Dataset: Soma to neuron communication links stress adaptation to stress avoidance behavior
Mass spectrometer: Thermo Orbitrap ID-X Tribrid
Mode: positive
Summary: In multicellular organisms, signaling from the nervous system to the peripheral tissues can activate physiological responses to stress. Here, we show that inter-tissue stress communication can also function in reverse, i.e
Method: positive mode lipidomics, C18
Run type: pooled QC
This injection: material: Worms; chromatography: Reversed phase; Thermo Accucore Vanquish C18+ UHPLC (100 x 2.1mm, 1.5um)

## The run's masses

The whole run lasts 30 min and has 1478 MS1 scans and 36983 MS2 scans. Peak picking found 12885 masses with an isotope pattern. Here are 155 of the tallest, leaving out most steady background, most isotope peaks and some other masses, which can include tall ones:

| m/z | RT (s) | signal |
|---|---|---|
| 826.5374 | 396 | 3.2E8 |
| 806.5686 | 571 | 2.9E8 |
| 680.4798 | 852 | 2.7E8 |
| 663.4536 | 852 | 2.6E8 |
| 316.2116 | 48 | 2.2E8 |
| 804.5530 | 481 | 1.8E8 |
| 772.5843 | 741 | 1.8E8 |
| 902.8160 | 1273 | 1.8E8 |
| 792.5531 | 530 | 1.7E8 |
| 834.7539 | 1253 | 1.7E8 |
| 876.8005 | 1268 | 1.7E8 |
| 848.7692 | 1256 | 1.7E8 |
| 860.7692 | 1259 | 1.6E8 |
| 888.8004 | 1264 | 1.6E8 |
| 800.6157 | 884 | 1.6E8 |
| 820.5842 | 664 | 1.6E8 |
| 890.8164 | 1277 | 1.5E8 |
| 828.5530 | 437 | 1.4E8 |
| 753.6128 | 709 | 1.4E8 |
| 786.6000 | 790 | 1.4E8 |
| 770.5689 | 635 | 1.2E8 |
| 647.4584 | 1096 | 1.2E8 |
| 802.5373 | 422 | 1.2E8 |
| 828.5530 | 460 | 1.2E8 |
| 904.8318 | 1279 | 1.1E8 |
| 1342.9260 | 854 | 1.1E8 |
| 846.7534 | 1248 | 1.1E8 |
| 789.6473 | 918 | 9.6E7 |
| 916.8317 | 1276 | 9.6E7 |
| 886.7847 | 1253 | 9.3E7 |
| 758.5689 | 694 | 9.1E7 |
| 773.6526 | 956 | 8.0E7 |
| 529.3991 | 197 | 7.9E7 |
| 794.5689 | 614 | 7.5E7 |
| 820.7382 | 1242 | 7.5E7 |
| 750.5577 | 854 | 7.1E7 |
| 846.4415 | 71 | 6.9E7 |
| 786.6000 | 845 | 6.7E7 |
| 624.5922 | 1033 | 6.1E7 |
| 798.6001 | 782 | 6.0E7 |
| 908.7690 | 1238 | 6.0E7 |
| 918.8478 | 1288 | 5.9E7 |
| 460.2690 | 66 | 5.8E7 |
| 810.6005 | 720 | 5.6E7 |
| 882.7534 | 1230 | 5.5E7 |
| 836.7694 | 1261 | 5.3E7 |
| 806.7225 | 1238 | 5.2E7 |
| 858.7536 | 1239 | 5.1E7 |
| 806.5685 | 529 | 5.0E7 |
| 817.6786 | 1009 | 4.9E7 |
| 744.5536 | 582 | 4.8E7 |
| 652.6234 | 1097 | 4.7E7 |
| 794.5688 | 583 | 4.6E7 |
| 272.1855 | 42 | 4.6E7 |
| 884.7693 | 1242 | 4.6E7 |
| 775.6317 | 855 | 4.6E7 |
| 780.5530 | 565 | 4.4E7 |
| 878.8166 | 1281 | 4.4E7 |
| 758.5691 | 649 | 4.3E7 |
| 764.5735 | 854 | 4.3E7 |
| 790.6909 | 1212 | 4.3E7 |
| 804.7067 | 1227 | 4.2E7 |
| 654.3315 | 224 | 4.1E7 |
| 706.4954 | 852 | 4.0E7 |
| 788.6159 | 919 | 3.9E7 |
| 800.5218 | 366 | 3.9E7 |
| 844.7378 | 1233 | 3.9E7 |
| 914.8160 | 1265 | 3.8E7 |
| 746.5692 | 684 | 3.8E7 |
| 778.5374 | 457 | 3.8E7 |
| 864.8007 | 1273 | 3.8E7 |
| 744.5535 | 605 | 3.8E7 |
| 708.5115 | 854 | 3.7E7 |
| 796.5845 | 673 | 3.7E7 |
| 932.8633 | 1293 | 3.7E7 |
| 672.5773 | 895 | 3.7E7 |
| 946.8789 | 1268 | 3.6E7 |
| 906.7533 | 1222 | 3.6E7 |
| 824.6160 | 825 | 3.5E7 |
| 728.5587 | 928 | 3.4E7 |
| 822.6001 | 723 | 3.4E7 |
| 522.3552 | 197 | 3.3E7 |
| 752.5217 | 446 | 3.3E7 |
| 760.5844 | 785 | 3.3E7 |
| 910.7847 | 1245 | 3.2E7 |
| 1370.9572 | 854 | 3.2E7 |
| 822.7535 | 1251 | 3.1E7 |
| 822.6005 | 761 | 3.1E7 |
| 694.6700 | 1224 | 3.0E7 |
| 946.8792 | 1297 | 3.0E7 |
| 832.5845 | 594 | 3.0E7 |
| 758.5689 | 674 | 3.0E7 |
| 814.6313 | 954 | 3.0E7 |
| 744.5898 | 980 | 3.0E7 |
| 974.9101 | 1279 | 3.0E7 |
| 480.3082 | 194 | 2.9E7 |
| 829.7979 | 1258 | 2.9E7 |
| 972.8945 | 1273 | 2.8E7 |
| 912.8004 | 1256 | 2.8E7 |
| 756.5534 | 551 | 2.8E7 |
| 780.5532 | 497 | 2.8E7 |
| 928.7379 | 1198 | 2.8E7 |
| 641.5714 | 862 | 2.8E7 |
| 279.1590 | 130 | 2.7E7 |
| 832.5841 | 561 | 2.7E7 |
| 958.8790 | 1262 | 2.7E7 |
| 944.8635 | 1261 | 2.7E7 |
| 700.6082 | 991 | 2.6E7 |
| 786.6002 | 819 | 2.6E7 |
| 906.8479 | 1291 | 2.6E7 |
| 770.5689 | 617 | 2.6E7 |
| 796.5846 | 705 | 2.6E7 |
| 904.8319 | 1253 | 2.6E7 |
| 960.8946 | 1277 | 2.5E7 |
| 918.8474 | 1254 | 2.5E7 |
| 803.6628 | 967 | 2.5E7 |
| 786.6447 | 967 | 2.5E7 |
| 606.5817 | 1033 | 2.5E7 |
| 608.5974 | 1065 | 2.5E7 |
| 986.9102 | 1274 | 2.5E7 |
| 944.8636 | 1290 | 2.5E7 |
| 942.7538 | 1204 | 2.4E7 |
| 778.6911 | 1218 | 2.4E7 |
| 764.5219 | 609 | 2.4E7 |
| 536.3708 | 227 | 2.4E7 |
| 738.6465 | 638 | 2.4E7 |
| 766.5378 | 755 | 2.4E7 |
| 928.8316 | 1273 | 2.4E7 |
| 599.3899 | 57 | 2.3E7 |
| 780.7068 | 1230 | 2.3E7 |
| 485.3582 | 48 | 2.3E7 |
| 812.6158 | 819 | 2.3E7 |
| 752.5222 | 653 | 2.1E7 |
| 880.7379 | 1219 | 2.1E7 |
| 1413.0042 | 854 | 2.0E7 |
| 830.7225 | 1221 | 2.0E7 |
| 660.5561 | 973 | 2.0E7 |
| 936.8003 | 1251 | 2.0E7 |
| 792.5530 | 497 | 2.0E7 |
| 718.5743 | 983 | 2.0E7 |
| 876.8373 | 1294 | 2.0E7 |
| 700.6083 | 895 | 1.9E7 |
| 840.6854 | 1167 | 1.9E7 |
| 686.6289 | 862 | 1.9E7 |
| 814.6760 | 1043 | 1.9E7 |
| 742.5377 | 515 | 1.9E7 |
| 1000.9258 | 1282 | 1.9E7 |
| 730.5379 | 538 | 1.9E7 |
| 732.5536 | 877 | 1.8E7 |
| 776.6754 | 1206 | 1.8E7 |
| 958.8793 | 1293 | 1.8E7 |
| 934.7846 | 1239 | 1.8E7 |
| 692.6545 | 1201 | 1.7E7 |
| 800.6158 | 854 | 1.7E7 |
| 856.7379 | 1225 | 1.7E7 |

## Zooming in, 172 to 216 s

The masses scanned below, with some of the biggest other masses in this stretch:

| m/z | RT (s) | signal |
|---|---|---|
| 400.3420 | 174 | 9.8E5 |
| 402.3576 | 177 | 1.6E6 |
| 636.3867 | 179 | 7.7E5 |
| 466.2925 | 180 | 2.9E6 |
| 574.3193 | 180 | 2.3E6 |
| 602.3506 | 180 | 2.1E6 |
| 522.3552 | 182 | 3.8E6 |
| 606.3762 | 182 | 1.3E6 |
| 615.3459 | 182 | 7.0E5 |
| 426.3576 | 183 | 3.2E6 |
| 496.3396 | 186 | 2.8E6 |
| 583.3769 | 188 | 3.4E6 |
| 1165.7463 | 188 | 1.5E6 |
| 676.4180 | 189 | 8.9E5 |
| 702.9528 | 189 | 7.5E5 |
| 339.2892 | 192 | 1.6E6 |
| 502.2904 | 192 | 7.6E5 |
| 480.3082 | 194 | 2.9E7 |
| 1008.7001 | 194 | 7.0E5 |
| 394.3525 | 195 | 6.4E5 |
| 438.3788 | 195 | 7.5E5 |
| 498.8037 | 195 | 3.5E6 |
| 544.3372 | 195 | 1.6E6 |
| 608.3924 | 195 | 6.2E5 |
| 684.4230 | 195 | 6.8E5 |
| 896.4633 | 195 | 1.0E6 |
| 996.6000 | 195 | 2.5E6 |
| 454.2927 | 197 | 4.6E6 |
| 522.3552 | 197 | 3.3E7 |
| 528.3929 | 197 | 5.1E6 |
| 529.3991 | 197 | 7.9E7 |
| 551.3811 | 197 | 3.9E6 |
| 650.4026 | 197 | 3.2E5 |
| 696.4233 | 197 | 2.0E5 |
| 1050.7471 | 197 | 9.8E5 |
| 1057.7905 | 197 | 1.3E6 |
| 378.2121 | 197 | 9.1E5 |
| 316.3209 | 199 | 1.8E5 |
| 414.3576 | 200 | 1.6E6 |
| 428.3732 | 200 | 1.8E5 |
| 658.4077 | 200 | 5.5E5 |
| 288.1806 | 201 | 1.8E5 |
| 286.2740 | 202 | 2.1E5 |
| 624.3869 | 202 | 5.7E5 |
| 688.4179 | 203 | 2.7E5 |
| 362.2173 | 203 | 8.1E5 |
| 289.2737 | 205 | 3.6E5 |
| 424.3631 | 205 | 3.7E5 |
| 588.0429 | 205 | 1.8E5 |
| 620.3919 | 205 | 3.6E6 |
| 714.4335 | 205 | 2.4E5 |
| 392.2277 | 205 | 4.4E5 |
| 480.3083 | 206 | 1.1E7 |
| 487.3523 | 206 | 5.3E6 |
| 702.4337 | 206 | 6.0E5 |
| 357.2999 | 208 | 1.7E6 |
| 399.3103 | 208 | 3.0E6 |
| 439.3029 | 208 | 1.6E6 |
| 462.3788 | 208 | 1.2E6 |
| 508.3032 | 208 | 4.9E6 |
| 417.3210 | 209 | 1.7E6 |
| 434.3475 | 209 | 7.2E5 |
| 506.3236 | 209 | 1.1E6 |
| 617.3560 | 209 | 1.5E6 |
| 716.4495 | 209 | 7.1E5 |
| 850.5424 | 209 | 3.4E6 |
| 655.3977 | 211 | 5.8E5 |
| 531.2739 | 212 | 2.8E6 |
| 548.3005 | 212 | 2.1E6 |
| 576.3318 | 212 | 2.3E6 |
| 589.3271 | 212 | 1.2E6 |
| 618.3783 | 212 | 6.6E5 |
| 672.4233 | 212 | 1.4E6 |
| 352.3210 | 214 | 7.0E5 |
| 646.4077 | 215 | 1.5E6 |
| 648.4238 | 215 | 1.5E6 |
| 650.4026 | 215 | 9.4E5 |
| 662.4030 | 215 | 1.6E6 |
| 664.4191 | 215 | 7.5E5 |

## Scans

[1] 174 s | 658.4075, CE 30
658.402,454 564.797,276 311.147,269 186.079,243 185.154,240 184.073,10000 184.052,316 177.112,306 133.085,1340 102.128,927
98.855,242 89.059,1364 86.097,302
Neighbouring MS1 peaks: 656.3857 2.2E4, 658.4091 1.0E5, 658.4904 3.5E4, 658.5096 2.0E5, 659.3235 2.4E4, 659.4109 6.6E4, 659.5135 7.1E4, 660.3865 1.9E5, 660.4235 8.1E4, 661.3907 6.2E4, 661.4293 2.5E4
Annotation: Tentatively the lipid PS O-28:4 (C34H60NO9P, [M+H]+). Estimated probability 0.56. The spectrum may be mixed.
Peak assignments: m/z 102.128 C6H16N+ | m/z 184.073 C5H15NO4P+ | m/z 658.402 C34H61NO9P+ (precursor)

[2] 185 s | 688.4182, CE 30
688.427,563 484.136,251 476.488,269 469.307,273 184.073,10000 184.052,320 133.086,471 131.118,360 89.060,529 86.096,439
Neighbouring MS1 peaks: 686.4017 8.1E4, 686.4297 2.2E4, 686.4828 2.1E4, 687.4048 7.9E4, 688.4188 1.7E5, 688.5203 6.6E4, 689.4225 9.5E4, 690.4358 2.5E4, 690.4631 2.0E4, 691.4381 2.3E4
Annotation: C35H63NO10P+; most likely C35H62NO10P as [M+H]+. No structure assigned. Estimated probability 0.86.
Peak assignments: m/z 86.096 C5H12N+ | m/z 184.073 C5H15NO4P+

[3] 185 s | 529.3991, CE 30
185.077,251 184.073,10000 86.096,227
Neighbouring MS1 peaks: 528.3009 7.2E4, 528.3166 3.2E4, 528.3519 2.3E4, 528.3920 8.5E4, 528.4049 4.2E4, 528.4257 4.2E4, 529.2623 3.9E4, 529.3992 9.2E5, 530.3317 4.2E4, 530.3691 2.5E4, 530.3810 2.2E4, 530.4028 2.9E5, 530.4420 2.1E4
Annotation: Tentative formulas, best first: C32H53N2O4+ 0.45. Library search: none.

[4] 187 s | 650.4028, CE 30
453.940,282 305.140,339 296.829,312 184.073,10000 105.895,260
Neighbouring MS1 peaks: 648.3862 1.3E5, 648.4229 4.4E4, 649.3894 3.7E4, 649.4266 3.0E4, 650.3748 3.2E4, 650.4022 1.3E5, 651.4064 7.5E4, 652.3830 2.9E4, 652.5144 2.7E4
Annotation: Best ion formula, uncertain: C32H61NO10P+. Estimated probability 0.72. Class: Glycerophospholipids.
Peak assignments: m/z 184.073 C5H15NO4P+

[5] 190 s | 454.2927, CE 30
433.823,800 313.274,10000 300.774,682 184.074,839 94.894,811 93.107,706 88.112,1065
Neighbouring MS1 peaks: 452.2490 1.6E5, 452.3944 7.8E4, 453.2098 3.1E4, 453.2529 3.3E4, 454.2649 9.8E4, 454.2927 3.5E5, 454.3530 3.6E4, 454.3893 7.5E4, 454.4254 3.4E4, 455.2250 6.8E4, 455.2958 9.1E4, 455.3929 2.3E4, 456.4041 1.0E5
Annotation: Best ion formula, uncertain: C21H45NO7P+. Estimated probability 0.82. Class: Glycerophospholipids.
Peak assignments: m/z 88.112 C5H14N+ | m/z 313.274 C19H37O3+ (C2H8NO4P lost)

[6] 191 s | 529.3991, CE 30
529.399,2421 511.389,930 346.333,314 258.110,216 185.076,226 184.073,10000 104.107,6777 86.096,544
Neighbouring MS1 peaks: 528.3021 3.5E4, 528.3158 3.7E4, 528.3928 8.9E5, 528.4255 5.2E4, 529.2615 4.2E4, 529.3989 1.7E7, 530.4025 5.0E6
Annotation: Tentative formulas, best first: C32H53N2O4+ 0.86. If right, neutral C32H52N2O4, [M+H]+. Under C32H53N2O4+: peaks explained: 511.389 C32H51N2O3+, 104.107 C5H14NO+, 86.096 C5H12N+. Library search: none.

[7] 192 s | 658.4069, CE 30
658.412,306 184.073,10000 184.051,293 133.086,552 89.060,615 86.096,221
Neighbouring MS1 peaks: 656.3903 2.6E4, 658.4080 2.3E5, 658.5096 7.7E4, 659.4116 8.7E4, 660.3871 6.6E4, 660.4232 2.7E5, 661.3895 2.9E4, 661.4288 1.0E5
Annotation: Tentatively the lipid PS O-28:4 (C34H60NO9P, [M+H]+). Estimated probability 0.57.
Peak assignments: m/z 184.073 C5H15NO4P+ | m/z 658.412 C34H61NO9P+ (precursor)

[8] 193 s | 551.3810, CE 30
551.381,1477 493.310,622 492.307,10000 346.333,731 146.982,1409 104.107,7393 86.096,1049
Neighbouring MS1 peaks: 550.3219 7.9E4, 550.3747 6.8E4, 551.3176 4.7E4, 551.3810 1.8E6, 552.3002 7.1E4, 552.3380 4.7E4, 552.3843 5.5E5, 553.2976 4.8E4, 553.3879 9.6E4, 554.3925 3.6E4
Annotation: Losses from the precursor: C3H9N to 492.307. Low-mass fragments fit 104.107 C5H14NO+, 86.096 C5H12N+. Tentative formulas, best first: C32H52N2NaO4+ 0.09. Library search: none.

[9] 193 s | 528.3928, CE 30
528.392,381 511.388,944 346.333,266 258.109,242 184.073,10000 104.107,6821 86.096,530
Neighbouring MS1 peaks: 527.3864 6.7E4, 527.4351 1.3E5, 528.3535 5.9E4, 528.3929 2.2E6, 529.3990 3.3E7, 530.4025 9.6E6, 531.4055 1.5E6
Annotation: Low-mass fragments fit 104.107 C5H14NO+, 86.096 C5H12N+. Formula: undetermined. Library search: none.

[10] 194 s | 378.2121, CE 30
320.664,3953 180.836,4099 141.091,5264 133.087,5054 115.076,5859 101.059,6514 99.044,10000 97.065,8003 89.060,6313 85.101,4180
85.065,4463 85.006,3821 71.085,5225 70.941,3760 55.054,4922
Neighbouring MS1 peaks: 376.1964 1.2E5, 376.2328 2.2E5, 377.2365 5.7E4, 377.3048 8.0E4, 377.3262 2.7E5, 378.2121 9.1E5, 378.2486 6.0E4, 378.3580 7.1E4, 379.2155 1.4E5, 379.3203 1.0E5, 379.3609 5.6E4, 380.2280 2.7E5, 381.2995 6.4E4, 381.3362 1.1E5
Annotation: Best ion formula, uncertain: C17H32NO8+. A better scan would help confirm this. Estimated probability 0.71.
Possible structures for C17H28O8 [M+NH4]+ (probability): C(OCC(COCC1CO1)(COCC1CO1)COCC1CO1)C1CO1 0.10 | not listed 0.90
Peak assignments: m/z 55.054 C4H7+ | m/z 71.085 C5H11+ | m/z 85.065 C5H9O+ | m/z 85.101 C6H13+ | m/z 89.060 C4H9O2+ | m/z 97.065 C6H9O+ | m/z 99.044 C5H7O2+ | m/z 101.059 C5H9O2+ | m/z 115.076 C6H11O2+ | m/z 141.091 C8H13O2+

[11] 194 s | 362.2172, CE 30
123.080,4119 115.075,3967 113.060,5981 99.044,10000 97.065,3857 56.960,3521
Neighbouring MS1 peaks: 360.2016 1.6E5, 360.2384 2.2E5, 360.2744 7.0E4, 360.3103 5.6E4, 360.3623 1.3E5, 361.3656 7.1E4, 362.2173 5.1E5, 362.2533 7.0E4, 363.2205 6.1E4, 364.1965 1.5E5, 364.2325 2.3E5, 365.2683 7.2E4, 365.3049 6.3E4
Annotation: The ion is C17H32NO7+. Estimated probability 0.97.
Possible structures for C17H28O7 [M+NH4]+ (probability): [6-oxo-6-(2-prop-2-enoyloxyethoxy)hexyl] 6-hydroxyhexanoate, C=CC(=O)OCCOC(=O)CCCCCOC(=O)CCCCCO 0.11 | C=CC(=O)OCCCOC(C1COC(C)(C)O1)C1COC(C)(C)O1 0.04 | not listed 0.85
Peak assignments: m/z 97.065 C6H9O+ | m/z 99.044 C5H7O2+ | m/z 113.060 C6H9O2+ | m/z 115.075 C6H11O2+ | m/z 123.080 C8H11O+

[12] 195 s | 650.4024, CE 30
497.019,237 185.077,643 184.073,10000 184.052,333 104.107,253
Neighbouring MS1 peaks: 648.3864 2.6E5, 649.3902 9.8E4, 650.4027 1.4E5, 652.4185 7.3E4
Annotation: The ion is C32H61NO10P+. Estimated probability 0.95. Class: Glycerophospholipids.
Peak assignments: m/z 184.073 C5H15NO4P+

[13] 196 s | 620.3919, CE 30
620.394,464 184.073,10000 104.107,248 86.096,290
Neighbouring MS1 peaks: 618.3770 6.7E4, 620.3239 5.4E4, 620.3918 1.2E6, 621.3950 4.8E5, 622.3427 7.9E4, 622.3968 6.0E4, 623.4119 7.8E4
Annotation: The ion is C31H59NO9P+. Estimated probability 0.97. Class: Glycerophospholipids.
Peak assignments: m/z 184.073 C5H15NO4P+ | m/z 620.394 C31H59NO9P+ (precursor)

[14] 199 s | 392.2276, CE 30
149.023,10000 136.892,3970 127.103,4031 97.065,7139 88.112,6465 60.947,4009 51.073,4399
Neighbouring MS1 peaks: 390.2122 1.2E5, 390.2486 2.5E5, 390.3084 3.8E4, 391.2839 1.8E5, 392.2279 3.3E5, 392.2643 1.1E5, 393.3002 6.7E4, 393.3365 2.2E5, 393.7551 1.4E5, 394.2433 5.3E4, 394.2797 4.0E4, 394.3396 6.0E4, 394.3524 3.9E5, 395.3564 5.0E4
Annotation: Best ion formula, uncertain: C18H34NO8+. A better scan would help confirm this. Estimated probability 0.71.
Peak assignments: m/z 88.112 C5H14N+ | m/z 97.065 C6H9O+ | m/z 149.023 C8H5O3+

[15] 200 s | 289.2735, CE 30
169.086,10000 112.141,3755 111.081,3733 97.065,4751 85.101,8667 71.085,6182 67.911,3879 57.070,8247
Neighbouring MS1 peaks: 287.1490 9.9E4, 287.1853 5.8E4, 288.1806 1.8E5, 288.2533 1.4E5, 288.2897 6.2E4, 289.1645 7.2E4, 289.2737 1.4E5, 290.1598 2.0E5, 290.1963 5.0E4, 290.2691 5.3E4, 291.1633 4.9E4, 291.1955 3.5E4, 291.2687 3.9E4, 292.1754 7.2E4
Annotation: The ion is C17H37O3+. Estimated probability 0.91.
Peak assignments: m/z 57.070 C4H9+ | m/z 71.085 C5H11+ | m/z 85.101 C6H13+ | m/z 97.065 C6H9O+ | m/z 111.081 C7H11O+

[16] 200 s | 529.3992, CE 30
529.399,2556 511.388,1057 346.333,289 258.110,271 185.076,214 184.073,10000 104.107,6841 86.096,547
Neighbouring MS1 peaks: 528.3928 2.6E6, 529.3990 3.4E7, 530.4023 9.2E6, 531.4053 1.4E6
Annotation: Formula only (level 4): ion C32H53N2O4+; adduct uncertain.
Peak assignments: m/z 86.096 C5H12N+ | m/z 104.107 C5H14NO+ | m/z 511.388 C32H51N2O3+ (H2O lost) | m/z 529.399 C32H53N2O4+ (precursor)

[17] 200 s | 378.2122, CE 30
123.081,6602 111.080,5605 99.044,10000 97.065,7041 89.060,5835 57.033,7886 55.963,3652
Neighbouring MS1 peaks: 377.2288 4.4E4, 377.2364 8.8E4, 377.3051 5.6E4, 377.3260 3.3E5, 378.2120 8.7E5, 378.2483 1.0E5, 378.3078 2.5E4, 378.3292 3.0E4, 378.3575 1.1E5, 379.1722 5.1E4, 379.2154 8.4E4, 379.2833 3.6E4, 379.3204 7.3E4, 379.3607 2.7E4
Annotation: C17H32NO8+; most likely C17H28O8 as [M+NH4]+. No structure assigned. Estimated probability 0.86.
Possible structures for C17H28O8 [M+NH4]+ (probability): C(OCC(COCC1CO1)(COCC1CO1)COCC1CO1)C1CO1 0.28 | CCC(=O)OCC(COC(=O)CC)(COC(=O)CC)COC(=O)CC 0.05 | not listed 0.67
Peak assignments: m/z 57.033 C3H5O+ | m/z 89.060 C4H9O2+ | m/z 97.065 C6H9O+ | m/z 99.044 C5H7O2+ | m/z 111.080 C7H11O+ | m/z 123.081 C8H11O+

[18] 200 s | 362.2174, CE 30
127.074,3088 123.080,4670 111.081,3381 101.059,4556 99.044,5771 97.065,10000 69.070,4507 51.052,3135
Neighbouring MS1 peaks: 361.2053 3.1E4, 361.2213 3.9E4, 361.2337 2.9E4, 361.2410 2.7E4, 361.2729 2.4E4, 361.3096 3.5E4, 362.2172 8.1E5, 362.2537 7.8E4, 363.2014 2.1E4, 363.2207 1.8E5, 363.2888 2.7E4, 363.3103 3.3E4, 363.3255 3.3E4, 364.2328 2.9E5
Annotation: C17H32NO7+; most likely C17H28O7 as [M+NH4]+. No structure assigned. A better scan would help confirm this. Estimated probability 0.75.
Peak assignments: m/z 69.070 C5H9+ | m/z 97.065 C6H9O+ | m/z 99.044 C5H7O2+ | m/z 101.059 C5H9O2+ | m/z 111.081 C7H11O+ | m/z 123.080 C8H11O+

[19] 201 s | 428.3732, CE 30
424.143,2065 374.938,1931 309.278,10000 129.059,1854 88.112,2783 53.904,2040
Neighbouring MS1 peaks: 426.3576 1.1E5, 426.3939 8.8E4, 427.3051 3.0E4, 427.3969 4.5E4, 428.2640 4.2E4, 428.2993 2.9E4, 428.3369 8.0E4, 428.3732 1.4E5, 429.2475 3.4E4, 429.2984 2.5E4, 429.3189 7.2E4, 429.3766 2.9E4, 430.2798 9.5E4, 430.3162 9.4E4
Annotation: Best ion formula, uncertain: C25H50NO4+. Estimated probability 0.80. The spectrum may be mixed.
Peak assignments: m/z 88.112 C5H14N+ | m/z 309.278 C20H37O2+ (C5H13NO2 lost)

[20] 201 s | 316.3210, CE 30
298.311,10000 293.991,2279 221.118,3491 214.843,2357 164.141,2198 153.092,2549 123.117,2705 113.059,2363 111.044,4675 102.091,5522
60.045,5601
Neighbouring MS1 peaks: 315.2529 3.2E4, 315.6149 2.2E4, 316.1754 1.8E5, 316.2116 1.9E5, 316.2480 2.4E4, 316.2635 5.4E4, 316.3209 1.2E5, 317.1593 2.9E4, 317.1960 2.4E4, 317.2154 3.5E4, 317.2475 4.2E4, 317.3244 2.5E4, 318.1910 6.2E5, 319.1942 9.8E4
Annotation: The ion is C19H42NO2+. Estimated probability 0.99.
Peak assignments: m/z 123.117 C9H15+ | m/z 298.311 C19H40NO+ (H2O lost)

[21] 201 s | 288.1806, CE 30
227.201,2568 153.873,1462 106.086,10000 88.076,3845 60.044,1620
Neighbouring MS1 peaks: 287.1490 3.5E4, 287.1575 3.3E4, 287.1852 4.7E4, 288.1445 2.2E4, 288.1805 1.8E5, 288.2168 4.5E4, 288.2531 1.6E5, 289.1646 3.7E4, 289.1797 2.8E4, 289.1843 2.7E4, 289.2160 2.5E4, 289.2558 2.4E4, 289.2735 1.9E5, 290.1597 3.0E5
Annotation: The ion is C14H26NO5+. A better scan would help confirm this. Estimated probability 0.96. The spectrum may be mixed.
Peak assignments: m/z 60.044 C2H6NO+ | m/z 88.076 C4H10NO+ | m/z 106.086 C4H12NO2+ (C10H14O3 lost)

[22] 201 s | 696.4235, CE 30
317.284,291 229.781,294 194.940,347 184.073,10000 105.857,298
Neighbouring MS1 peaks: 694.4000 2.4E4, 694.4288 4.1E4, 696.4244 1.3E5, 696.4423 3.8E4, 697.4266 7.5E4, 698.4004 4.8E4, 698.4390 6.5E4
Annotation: Best ion formula, uncertain: C37H63NO9P+. Another ion of the same compound would help confirm this. Estimated probability 0.64.
Peak assignments: m/z 184.073 C5H15NO4P+

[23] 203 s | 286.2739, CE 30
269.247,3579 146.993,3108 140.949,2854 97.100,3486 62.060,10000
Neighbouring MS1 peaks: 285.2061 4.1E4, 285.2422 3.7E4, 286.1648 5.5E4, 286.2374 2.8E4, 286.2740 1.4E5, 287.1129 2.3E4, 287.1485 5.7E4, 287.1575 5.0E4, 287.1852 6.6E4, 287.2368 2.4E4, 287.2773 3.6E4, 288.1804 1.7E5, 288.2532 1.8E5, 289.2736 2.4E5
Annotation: Fragments are those of a N-acylethanolamine. Mass fits NAE 15:0, C17H35NO2, as [M+H]+. The spectrum gives chain length, not branching or attachment site.
Peak assignments: m/z 62.060 C2H8NO+ | m/z 269.247 C17H33O2+ (NH3 lost)

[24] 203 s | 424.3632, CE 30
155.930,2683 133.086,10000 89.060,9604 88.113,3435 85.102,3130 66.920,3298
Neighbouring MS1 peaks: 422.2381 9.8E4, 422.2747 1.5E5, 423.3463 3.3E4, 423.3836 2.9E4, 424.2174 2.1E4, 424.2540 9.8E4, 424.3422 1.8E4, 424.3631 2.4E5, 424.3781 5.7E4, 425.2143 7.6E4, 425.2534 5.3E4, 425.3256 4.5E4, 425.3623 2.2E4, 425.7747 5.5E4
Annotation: The ion is C22H50NO6+. Estimated probability 0.99. Class: Organooxygen compounds.
Peak assignments: m/z 85.102 C6H13+

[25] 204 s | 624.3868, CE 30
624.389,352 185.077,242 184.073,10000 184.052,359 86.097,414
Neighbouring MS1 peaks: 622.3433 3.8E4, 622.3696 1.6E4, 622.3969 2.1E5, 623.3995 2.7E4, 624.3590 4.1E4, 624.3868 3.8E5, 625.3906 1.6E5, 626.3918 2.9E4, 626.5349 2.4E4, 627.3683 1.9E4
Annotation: The ion is C30H59NO10P+. Estimated probability 0.99. Class: Glycerophospholipids.
Peak assignments: m/z 86.097 C5H12N+ | m/z 184.073 C5H15NO4P+ | m/z 624.389 C30H59NO10P+ (precursor)

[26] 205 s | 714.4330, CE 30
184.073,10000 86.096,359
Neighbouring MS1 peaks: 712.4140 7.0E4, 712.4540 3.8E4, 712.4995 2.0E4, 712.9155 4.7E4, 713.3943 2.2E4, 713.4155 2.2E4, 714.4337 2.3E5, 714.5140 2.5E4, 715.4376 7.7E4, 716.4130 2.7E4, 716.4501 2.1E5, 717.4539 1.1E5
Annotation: Tentatively the lipid PS 31:4 (C37H64NO10P, [M+H]+). A better scan would help confirm this. Estimated probability 0.67.
Peak assignments: m/z 184.073 C5H15NO4P+

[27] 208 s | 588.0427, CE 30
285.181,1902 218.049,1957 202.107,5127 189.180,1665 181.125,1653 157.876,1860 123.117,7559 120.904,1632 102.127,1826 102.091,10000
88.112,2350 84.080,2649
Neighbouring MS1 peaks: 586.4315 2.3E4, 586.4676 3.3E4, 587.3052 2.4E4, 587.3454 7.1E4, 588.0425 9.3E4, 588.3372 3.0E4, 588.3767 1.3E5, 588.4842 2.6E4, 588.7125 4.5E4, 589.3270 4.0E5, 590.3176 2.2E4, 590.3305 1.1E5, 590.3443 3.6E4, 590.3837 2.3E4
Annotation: Low-mass fragments fit 123.117 C9H15+, 102.127 C6H16N+, 102.091 C5H12NO+, 88.112 C5H14N+, 84.080 C5H10N+. Formula: undetermined. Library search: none. The spectrum may be mixed.

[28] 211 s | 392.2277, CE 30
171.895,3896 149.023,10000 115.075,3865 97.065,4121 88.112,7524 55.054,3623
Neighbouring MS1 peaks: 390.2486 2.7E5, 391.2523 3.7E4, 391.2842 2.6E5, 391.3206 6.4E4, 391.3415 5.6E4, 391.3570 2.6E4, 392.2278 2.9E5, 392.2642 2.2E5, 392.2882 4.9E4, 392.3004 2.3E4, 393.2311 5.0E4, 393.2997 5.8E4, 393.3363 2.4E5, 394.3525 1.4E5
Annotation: Best ion formula, uncertain: C18H34NO8+. A better scan would help confirm this. Estimated probability 0.73.
Peak assignments: m/z 55.054 C4H7+ | m/z 88.112 C5H14N+ | m/z 97.065 C6H9O+ | m/z 115.075 C6H11O2+ | m/z 149.023 C8H5O3+

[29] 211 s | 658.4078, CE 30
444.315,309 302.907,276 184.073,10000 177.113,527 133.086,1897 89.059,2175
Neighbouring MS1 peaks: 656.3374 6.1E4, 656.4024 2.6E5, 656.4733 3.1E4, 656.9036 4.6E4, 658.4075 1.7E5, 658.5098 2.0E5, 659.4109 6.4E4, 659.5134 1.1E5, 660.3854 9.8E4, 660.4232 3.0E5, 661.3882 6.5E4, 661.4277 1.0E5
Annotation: Tentatively the lipid PS O-28:4 (C34H60NO9P, [M+H]+). Estimated probability 0.57. The spectrum may be mixed.
Peak assignments: m/z 184.073 C5H15NO4P+

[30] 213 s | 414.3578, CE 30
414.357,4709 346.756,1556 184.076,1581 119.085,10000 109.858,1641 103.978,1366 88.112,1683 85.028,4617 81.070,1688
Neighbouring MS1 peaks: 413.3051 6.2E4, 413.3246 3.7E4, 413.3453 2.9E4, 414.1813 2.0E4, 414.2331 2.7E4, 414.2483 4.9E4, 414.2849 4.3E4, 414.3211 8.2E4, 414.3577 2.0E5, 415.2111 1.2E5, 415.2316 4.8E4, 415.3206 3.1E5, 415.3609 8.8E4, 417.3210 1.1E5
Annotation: Best ion formula, uncertain: C24H48NO4+. Estimated probability 0.59. The spectrum may be mixed.
Peak assignments: m/z 81.070 C6H9+ | m/z 85.028 C4H5O2+ | m/z 88.112 C5H14N+ | m/z 119.085 C9H11+ | m/z 414.357 C24H48NO4+ (precursor)

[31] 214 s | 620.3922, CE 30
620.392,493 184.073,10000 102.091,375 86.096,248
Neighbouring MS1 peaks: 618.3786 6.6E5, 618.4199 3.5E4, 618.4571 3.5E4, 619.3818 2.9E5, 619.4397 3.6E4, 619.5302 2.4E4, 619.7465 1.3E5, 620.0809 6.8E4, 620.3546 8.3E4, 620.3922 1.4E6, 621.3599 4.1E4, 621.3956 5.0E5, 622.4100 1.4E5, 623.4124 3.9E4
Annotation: Best ion formula, uncertain: C31H59NO9P+.
Peak assignments: m/z 184.073 C5H15NO4P+ | m/z 620.392 C31H59NO9P+ (precursor)

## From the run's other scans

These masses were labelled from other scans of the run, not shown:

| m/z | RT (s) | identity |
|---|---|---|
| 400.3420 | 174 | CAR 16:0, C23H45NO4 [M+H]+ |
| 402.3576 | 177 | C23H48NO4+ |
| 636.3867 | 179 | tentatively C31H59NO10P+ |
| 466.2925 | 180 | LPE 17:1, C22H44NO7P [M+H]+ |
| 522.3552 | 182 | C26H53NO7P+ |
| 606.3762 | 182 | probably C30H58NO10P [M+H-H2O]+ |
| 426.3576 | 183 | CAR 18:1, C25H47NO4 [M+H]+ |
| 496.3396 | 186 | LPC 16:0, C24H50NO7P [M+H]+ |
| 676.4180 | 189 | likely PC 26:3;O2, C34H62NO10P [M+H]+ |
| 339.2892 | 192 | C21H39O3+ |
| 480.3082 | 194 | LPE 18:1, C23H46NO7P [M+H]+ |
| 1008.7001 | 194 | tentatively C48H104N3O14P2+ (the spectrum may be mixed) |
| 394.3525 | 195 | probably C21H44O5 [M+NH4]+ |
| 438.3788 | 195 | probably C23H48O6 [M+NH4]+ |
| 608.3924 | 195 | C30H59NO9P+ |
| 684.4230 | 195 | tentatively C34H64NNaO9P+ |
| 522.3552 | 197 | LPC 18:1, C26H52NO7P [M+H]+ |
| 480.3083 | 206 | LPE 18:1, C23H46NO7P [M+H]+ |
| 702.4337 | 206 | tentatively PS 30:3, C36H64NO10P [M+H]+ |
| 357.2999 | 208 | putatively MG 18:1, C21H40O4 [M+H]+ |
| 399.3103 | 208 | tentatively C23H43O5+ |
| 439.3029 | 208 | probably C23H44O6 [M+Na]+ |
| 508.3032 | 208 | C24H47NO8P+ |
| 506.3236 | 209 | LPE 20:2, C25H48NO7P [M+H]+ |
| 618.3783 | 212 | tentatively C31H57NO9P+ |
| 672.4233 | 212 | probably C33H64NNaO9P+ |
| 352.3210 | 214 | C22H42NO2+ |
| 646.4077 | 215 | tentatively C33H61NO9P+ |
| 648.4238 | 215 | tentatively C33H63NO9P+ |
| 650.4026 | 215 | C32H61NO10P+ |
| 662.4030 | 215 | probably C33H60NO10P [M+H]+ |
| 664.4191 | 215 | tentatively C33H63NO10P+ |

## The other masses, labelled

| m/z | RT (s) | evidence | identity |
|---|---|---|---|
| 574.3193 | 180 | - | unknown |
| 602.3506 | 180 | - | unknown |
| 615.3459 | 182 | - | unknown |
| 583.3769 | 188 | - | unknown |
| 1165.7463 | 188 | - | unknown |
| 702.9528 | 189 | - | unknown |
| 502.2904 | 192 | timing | probably [M+Na]+ of the molecule that gives 480.3082 (LPE 18:1) |
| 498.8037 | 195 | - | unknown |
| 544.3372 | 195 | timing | probably [M+Na]+ of the molecule that gives 522.3552 (LPC 18:1) |
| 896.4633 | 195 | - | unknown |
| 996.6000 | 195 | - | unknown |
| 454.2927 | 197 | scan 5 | tentatively C21H45NO7P+ |
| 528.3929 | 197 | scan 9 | unknown |
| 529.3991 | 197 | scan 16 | C32H53N2O4+, which with 551.3811 and 1057.7905 fits [M+H]+ of C32H52N2O4 |
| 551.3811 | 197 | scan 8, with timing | probably [M+Na]+ of the molecule that gives 529.3991 (C32H52N2O4) |
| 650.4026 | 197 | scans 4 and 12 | tentatively C32H61NO10P+ |
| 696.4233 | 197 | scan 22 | tentatively C37H63NO9P+ |
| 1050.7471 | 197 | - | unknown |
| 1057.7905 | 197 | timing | probably [2M+H]+ of the molecule that gives 529.3991 (C32H52N2O4) |
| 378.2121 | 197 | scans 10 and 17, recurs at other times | probably C17H28O8 [M+NH4]+ (perhaps background, or a peak's tail) |
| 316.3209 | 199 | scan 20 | C19H42NO2+ |
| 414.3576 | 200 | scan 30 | tentatively C24H48NO4+ (the spectrum may be mixed) |
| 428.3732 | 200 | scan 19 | tentatively C25H50NO4+ (the spectrum may be mixed) |
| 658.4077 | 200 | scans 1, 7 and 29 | tentatively PS O-28:4, C34H60NO9P [M+H]+ (the spectrum may be mixed) |
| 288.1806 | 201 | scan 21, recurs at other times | probably C14H26NO5+ (the spectrum may be mixed) (perhaps background, or a peak's tail) |
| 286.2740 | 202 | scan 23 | NAE 15:0, C17H35NO2 [M+H]+ |
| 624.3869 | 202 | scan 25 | C30H59NO10P+ |
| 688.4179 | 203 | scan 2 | probably C35H62NO10P [M+H]+ |
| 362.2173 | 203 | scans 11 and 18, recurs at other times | probably C17H28O7 [M+NH4]+ (perhaps background, or a peak's tail) |
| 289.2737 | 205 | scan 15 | C17H37O3+ |
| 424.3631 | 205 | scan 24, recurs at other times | C22H50NO6+ (perhaps background, or a peak's tail) |
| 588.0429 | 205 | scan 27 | unknown |
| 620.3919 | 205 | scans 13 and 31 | C31H59NO9P+ |
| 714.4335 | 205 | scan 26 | tentatively PS 31:4, C37H64NO10P [M+H]+ |
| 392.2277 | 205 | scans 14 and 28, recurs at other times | tentatively C18H34NO8+ (perhaps background, or a peak's tail) |
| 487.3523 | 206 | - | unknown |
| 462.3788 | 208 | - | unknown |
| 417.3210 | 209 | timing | probably [M+H]+ of the molecule that gives 439.3029 (C23H44O6) |
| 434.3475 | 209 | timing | probably [M+NH4]+ of the molecule that gives 439.3029 (C23H44O6) |
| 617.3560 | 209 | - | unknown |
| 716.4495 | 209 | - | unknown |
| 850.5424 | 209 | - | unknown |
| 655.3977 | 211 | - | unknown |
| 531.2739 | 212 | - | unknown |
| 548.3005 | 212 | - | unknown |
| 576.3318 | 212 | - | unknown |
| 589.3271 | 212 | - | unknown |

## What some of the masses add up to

- At 194 s, 2 masses probably come from one molecule, LPE 18:1 (C23H46NO7P): 480.3082 [M+H]+ and 502.2904 [M+Na]+.
- At 197 s, 2 masses probably come from one molecule, LPC 18:1 (C26H52NO7P): 522.3552 [M+H]+ and 544.3372 [M+Na]+.
- At 197 s, 3 masses probably come from one molecule, C32H52N2O4: 529.3991 [M+H]+, 551.3811 [M+Na]+ and 1057.7905 [2M+H]+.
- At 208 s, 3 masses probably come from one molecule, C23H44O6: 439.3029 [M+Na]+, 417.3210 [M+H]+ and 434.3475 [M+NH4]+.